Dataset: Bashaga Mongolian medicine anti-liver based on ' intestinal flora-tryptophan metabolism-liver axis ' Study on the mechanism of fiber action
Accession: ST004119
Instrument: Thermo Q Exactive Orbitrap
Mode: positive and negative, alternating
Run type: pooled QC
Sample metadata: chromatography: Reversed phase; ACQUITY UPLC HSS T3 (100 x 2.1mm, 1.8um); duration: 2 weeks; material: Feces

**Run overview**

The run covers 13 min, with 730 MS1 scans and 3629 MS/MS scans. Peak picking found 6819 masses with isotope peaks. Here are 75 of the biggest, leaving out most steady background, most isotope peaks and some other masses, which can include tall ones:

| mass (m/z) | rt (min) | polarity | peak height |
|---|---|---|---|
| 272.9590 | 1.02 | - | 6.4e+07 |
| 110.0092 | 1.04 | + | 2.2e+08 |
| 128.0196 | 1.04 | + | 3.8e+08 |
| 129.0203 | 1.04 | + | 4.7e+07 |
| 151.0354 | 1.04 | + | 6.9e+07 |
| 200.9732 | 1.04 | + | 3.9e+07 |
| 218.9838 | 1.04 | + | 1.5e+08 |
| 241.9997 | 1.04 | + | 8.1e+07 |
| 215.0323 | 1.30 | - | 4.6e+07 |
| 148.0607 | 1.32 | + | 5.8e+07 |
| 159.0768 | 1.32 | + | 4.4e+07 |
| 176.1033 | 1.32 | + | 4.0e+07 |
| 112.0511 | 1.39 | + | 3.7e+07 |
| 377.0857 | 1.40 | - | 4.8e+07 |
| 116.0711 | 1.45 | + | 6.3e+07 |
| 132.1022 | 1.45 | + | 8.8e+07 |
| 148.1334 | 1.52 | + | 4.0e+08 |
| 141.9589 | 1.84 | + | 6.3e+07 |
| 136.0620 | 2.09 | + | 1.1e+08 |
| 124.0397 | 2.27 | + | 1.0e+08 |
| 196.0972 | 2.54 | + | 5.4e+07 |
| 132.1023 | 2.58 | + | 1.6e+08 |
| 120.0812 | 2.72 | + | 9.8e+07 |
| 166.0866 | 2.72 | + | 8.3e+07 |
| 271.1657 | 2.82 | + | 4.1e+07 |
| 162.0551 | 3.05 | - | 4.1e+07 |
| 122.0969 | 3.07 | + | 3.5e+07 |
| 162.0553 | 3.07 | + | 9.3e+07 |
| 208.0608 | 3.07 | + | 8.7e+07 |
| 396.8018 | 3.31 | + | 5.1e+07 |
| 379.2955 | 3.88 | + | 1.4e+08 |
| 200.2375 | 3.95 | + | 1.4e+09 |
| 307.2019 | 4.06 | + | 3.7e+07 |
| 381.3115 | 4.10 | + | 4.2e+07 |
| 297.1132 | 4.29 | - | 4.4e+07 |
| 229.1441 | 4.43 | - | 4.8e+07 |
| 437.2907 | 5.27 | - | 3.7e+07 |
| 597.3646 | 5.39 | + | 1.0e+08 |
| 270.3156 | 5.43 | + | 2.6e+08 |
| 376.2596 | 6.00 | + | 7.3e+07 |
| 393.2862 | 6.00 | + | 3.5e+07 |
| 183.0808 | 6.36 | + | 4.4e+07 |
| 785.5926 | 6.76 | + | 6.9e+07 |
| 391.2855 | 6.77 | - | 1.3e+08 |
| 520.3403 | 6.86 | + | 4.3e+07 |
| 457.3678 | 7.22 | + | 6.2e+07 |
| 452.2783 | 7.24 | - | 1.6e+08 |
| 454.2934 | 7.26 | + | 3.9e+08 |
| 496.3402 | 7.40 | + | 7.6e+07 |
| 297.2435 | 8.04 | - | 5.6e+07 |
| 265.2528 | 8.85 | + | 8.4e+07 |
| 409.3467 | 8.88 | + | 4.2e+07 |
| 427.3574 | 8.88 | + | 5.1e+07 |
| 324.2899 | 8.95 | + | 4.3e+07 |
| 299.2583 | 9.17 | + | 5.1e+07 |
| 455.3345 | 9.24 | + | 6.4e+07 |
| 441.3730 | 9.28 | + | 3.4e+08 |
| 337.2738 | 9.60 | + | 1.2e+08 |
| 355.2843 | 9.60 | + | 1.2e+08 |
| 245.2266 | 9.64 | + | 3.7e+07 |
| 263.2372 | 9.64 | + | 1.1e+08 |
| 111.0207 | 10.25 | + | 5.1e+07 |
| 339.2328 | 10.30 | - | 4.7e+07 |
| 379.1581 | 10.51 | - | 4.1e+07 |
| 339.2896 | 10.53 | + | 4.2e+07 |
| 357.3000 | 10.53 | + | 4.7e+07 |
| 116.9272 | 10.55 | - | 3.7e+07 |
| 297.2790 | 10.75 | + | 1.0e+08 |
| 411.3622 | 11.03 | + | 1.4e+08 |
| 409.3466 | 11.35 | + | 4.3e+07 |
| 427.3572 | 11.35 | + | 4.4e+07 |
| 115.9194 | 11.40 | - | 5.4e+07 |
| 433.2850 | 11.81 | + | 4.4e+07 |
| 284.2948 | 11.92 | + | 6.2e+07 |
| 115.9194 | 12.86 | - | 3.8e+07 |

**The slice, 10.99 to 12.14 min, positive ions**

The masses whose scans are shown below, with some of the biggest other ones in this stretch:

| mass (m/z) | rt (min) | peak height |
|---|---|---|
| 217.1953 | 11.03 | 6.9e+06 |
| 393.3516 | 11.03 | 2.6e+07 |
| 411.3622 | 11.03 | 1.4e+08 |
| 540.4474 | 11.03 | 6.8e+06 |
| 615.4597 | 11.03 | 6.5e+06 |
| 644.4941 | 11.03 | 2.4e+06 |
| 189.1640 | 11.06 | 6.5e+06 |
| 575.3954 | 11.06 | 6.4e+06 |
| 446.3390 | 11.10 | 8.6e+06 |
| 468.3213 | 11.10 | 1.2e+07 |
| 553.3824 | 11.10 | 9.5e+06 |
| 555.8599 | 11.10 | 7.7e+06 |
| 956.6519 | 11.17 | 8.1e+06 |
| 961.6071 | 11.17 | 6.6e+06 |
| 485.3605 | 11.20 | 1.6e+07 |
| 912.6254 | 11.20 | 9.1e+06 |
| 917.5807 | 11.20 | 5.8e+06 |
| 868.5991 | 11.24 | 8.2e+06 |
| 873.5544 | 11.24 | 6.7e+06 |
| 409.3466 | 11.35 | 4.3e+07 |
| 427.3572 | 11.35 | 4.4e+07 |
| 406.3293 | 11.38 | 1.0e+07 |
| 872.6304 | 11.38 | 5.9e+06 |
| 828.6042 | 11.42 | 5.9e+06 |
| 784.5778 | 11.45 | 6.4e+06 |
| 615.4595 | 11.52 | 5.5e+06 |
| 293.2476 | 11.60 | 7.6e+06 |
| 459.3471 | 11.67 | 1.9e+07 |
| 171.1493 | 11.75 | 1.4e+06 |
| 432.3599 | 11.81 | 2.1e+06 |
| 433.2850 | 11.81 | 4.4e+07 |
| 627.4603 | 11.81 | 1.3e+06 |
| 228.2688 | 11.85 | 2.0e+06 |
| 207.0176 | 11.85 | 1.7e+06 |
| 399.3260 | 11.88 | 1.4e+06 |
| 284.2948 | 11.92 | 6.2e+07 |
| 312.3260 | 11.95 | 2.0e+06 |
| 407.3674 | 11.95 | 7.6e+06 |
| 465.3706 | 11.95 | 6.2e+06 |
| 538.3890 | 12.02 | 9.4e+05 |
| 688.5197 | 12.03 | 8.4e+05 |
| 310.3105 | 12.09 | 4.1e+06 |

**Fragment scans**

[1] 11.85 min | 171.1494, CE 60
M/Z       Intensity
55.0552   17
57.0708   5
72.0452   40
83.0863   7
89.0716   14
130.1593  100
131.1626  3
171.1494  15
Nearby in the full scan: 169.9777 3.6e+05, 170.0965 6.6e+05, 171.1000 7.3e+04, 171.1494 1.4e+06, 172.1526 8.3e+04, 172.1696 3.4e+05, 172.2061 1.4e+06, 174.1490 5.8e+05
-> Tentatively 3-Cyclohexyl-1,1-dimethylurea, CN(C)C(=O)NC1CCCCC1 (C9H18N2O, [M+H]+). Some main peaks are unassigned, so the spectrum may be mixed.

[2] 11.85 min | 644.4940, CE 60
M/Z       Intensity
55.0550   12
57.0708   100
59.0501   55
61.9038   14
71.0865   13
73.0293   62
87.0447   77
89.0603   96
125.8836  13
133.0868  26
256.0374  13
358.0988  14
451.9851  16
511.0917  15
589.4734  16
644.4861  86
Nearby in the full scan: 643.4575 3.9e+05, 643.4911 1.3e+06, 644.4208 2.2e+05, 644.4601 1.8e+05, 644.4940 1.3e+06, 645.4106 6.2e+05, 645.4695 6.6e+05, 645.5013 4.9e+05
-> By mass alone: 133.0868 C6H13O3+, 89.0603 C4H9O2+, 87.0447 C4H7O2+, 73.0293 C3H5O2+, 55.0550 C4H7+.

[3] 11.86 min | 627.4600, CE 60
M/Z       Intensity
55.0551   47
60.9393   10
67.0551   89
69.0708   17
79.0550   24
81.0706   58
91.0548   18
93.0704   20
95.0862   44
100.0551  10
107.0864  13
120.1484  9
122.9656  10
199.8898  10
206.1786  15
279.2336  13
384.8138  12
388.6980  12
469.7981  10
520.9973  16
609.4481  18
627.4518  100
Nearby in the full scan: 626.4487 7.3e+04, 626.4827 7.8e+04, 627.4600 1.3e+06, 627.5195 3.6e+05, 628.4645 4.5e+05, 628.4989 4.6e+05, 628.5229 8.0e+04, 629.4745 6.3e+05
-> By mass alone: 107.0864 C8H11+, 95.0862 C7H11+, 93.0704 C7H9+, 91.0548 C7H7+, 81.0706 C6H9+, 79.0550 C6H7+.

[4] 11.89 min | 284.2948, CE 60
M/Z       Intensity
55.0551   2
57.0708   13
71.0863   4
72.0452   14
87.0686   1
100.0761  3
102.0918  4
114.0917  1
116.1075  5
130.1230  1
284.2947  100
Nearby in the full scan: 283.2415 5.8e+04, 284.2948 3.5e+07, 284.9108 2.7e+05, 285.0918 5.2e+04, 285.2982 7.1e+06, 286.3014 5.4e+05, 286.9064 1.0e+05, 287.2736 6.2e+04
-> Tentatively N,N-dimethylhexadecanamide, CCCCCCCCCCCCCCCC(=O)N(C)C or a related isomer (C18H37NO, [M+H]+). Likely class: Fatty Acyls.
Annotated peaks: 284.2947 C18H38NO+ (precursor) | 130.1230 C7H16NO+ loss of C11H22 | 116.1075 C6H14NO+ loss of C12H24 | 102.0918 C5H12NO+ loss of C13H26 | 100.0761 C5H10NO+ loss of C13H28 | 72.0452 C3H6NO+ | 71.0863 C5H11+ | 57.0708 C4H9+ | 55.0551 C4H7+

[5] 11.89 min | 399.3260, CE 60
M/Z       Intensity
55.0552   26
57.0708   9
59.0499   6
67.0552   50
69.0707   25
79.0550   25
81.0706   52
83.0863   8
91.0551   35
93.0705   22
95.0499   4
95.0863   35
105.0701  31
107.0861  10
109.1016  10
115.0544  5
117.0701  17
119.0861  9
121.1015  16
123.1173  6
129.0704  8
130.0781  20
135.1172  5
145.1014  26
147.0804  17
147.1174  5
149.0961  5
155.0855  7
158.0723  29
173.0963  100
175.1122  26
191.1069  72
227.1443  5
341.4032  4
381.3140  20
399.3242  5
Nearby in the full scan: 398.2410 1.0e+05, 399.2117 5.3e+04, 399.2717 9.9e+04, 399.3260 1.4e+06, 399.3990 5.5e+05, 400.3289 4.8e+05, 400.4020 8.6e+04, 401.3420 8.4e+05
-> Tentatively CC(C)CCCC(C)C1CCC2C3=C(CCC21C)C1(C)CCC(O)CC1=CC3=O or a related isomer (C27H42O2, [M+H]+). Likely class: Steroids and steroid derivatives.
Structure candidates for C27H42O2 [M+H]+, most likely first: 0.18 CC(C)CCCC(C)C1CCC2C3=C(CCC21C)C1(C)CCC(O)CC1=CC3=O | 0.06 CC1=C(C=CC2=CCCC3(C)C2CCC3C(C)CCCC(C)C)CC(O)CC1=O | 0.06 CC(C)CCCC(C)C1CCC2C3C=CC4=CC(=O)CC(O)C4(C)C3CCC12C | 0.70 none of these
Annotated peaks: 399.3242 C27H43O2+ (precursor) | 227.1443 C16H19O+ loss of C11H24O | 191.1069 C12H15O2+ | 175.1122 C12H15O+ | 173.0963 C12H13O+ | 155.0855 C12H11+ | 149.0961 C10H13O+ | 147.1174 C11H15+ | 147.0804 C10H11O+ | 145.1014 C11H13+ | 135.1172 C10H15+ | 130.0781 C10H10+• | 129.0704 C10H9+ | 123.1173 C9H15+ | 121.1015 C9H13+ | 119.0861 C9H11+ | 117.0701 C9H9+ | 115.0544 C9H7+ | 109.1016 C8H13+ | 107.0861 C8H11+ | 105.0701 C8H9+ | 95.0863 C7H11+ | 95.0499 C6H7O+ | 93.0705 C7H9+ | 91.0551 C7H7+ | 83.0863 C6H11+ | 81.0706 C6H9+ | 79.0550 C6H7+ | 69.0707 C5H9+ | 67.0552 C5H7+ | 59.0499 C3H7O+ | 57.0708 C4H9+ | 55.0552 C4H7+

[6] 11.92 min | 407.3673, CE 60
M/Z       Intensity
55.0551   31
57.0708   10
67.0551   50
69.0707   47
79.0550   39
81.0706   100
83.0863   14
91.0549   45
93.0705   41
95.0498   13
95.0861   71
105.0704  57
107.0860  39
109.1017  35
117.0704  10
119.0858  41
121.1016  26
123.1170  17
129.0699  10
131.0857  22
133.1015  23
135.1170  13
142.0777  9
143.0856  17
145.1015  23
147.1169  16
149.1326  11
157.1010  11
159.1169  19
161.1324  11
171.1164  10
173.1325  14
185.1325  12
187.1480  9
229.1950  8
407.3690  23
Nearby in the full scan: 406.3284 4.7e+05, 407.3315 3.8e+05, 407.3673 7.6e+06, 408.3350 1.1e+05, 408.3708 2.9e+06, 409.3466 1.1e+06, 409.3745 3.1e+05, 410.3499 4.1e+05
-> The ion is C30H47+.
Annotated peaks: 407.3690 C30H47+ (precursor) | 185.1325 C14H17+ | 173.1325 C13H17+ | 161.1324 C12H17+ | 159.1169 C12H15+ | 157.1010 C12H13+ | 149.1326 C11H17+ | 147.1169 C11H15+ | 145.1015 C11H13+ | 143.0856 C11H11+ | 135.1170 C10H15+ | 133.1015 C10H13+ | 131.0857 C10H11+ | 129.0699 C10H9+ | 123.1170 C9H15+ | 121.1016 C9H13+ | 119.0858 C9H11+ | 117.0704 C9H9+ | 109.1017 C8H13+ | 107.0860 C8H11+ | 105.0704 C8H9+ | 95.0861 C7H11+ | 93.0705 C7H9+ | 91.0549 C7H7+ | 83.0863 C6H11+ | 81.0706 C6H9+ | 79.0550 C6H7+ | 69.0707 C5H9+ | 67.0551 C5H7+ | 57.0708 C4H9+ | 55.0551 C4H7+

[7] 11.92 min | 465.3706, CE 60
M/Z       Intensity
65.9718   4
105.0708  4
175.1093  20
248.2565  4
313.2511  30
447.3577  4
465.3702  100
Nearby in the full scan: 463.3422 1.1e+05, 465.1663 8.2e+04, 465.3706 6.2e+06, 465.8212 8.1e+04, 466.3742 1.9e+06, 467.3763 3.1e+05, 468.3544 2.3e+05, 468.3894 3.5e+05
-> Best ion formula, uncertain: C30H50NaO2+. Likely class: Prenol lipids.
Annotated peaks: 465.3702 C30H50NaO2+ (precursor) | 313.2511 C20H34NaO+ loss of C10H16O | 175.1093 C10H16NaO+ | 105.0708 C8H9+

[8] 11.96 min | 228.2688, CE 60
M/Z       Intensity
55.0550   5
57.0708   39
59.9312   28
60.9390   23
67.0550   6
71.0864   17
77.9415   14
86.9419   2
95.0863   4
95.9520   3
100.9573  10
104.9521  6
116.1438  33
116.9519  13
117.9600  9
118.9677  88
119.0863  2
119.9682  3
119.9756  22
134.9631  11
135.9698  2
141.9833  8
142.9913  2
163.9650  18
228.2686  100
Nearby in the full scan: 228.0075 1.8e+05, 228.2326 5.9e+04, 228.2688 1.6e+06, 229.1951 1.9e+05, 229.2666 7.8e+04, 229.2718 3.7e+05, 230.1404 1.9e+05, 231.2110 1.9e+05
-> Best ion formula, uncertain: C15H34N+. Some main peaks are unassigned, so the spectrum may be mixed.

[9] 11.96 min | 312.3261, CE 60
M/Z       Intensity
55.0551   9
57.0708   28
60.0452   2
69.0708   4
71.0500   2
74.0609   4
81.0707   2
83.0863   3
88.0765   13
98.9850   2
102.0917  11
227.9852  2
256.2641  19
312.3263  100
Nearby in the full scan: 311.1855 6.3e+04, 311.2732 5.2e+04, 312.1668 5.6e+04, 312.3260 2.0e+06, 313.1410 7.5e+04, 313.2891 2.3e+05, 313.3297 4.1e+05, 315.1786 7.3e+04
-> Tentatively N-(4-methylpentyl)tetradecanamide, CCCCCCCCCCCCCC(=O)NCCCC(C)C or a related isomer (C20H41NO, [M+H]+). Likely class: Fatty Acyls.
Annotated peaks: 312.3263 C20H42NO+ (precursor) | 256.2641 C16H34NO+ loss of C4H8 | 102.0917 C5H12NO+ | 88.0765 C4H10NO+ | 83.0863 C6H11+ | 81.0707 C6H9+ | 74.0609 C3H8NO+ | 71.0500 C4H7O+ | 69.0708 C5H9+ | 60.0452 C2H6NO+ | 57.0708 C4H9+ | 55.0551 C4H7+

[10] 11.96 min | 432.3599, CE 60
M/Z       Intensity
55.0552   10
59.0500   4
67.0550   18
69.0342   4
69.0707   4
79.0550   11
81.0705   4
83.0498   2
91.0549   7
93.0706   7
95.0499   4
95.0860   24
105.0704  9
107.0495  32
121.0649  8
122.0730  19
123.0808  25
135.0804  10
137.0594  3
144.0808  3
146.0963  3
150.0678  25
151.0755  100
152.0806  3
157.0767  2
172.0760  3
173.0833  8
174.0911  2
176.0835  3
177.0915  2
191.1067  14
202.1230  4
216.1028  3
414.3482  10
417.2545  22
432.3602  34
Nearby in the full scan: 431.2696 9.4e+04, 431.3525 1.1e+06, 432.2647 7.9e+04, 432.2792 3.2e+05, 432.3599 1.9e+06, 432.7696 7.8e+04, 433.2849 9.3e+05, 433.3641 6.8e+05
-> By mass alone: 173.0833 C9H9N4+, 123.0808 C8H11O+, 121.0649 C8H9O+, 107.0495 C7H7O+, 105.0704 C8H9+, 95.0860 C7H11+, 93.0706 C7H9+, 91.0549 C7H7+, 79.0550 C6H7+, 67.0550 C5H7+.

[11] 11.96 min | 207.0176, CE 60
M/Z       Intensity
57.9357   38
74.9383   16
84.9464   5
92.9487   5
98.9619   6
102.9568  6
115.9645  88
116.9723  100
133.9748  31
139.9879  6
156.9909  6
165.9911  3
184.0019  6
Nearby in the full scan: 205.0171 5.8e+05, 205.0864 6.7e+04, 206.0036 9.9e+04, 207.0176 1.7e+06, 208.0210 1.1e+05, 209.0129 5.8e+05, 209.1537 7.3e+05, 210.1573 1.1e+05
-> Likely inorganic or metal-containing ion.

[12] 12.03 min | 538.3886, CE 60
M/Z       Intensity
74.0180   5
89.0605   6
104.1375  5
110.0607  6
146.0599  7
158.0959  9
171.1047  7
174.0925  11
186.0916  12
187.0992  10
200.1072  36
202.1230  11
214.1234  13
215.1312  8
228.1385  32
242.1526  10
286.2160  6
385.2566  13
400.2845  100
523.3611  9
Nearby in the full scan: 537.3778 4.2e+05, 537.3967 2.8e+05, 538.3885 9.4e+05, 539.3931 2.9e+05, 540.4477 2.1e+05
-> By mass alone: 110.0607 C6H8NO+, 89.0605 C4H9O2+.

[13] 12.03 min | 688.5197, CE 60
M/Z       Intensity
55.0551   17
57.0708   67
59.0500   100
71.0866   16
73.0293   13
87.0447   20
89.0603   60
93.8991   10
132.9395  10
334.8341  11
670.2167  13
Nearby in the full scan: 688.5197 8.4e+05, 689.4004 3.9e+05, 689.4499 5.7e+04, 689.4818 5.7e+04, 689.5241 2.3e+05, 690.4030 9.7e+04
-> C34H74NO12+; most likely C34H70O12 as [M+NH4]+. No structure assigned. Likely class: Organooxygen compounds.
Structure candidates for C34H70O12 [M+NH4]+, most likely first: 0.44 CCCCCCCCCCCCOCCOCCOCCOCCOCCOCCOCCOCCOCCOCCOCCO | 0.56 none of these
Annotated peaks: 89.0603 C4H9O2+ | 87.0447 C4H7O2+ | 73.0293 C3H5O2+ | 71.0866 C5H11+ | 59.0500 C3H7O+ | 57.0708 C4H9+ | 55.0551 C4H7+

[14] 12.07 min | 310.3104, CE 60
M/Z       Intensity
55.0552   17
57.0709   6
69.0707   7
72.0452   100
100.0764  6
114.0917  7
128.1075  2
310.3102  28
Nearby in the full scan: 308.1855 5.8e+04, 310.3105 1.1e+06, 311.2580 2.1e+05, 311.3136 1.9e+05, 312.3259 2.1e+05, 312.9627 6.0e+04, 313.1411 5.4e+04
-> Probably FA 18:1 amide of dimethylamine, C20H39NO, as [M+H]+.
Annotated peaks: 310.3102 C20H40NO+ (precursor) | 114.0917 C6H12NO+ loss of C14H28 | 100.0764 C5H10NO+ | 72.0452 C3H6NO+ | 69.0707 C5H9+ | 57.0709 C4H9+ | 55.0552 C4H7+

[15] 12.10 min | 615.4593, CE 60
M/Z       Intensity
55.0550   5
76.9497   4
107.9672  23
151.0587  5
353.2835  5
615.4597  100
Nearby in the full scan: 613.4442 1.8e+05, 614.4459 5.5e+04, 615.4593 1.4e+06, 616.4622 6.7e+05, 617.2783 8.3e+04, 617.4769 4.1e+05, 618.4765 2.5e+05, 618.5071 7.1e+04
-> Best ion formula, uncertain: C36H64NaO6+. A better scan would help confirm this.

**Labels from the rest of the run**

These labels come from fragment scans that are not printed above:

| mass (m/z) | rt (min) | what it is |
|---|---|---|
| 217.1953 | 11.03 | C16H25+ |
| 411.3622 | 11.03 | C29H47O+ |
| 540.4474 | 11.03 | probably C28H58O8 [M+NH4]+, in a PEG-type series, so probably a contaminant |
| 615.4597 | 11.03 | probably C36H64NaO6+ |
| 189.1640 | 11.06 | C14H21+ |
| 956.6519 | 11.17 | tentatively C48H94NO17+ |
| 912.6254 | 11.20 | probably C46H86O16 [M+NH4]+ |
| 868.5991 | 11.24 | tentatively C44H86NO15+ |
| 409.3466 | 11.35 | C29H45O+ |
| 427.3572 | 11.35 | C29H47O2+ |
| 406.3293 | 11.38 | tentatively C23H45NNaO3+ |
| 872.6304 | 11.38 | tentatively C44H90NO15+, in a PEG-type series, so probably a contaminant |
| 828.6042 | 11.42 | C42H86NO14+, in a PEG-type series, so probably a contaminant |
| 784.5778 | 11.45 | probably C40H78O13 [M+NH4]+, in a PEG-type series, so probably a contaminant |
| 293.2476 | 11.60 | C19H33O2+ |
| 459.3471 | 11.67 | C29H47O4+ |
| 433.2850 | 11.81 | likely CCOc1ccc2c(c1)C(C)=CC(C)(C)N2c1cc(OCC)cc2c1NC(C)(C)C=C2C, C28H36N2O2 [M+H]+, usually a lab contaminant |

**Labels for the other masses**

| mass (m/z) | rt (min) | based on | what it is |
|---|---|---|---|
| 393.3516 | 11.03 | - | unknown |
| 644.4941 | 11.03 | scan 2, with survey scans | probably an isotope peak of 643.4907 |
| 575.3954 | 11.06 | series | probably a PEG-type polymer or detergent, one of a series 44.026 Da apart in neutral mass |
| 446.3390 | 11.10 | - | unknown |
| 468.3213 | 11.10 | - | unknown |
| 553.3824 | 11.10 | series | probably a PEG-type polymer or detergent, one of a series 44.026 Da apart in neutral mass |
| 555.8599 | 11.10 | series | probably a PEG-type polymer or detergent, one of a series 44.026 Da apart in neutral mass |
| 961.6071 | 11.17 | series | probably a PEG-type polymer or detergent, one of a series 44.026 Da apart in neutral mass |
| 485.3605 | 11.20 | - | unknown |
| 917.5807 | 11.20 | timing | probably [M+Na]+ of the molecule that gives 912.6254 (C46H86O16) |
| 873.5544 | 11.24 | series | probably a PEG-type polymer or detergent, one of a series 44.026 Da apart in neutral mass |
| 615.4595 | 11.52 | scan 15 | tentatively C36H64NaO6+ |
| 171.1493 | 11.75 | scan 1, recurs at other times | tentatively 3-Cyclohexyl-1,1-dimethylurea, C9H18N2O [M+H]+ (the spectrum may be mixed) (perhaps background, or a peak's tail) |
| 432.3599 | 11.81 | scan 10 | unknown |
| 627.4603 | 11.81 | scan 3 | unknown |
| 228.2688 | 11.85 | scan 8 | tentatively C15H34N+ (the spectrum may be mixed) |
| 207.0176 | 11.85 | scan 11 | probably an inorganic or metal-containing ion |
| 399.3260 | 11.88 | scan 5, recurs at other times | tentatively CC(C)CCCC(C)C1CCC2C3=C(CCC21C)C1(C)CCC(O)CC1=CC3=O or an isomer, C27H42O2 [M+H]+ (perhaps background, or a peak's tail) |
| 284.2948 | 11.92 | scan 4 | tentatively N,N-dimethylhexadecanamide or an isomer, C18H37NO [M+H]+, usually a lab contaminant |
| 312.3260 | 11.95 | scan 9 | tentatively N-(4-methylpentyl)tetradecanamide or an isomer, C20H41NO [M+H]+ |
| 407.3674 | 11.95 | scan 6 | C30H47+ |
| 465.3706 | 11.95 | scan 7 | tentatively C30H50NaO2+ |
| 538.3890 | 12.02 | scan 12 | unknown |
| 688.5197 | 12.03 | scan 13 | probably C34H70O12 [M+NH4]+ |
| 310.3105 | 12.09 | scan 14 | likely FA 18:1 amide of dimethylamine, C20H39NO [M+H]+, usually a lab contaminant |

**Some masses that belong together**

- At 11.20 min, 2 masses probably come from one molecule, C46H86O16: 912.6254 [M+NH4]+ and 917.5807 [M+Na]+.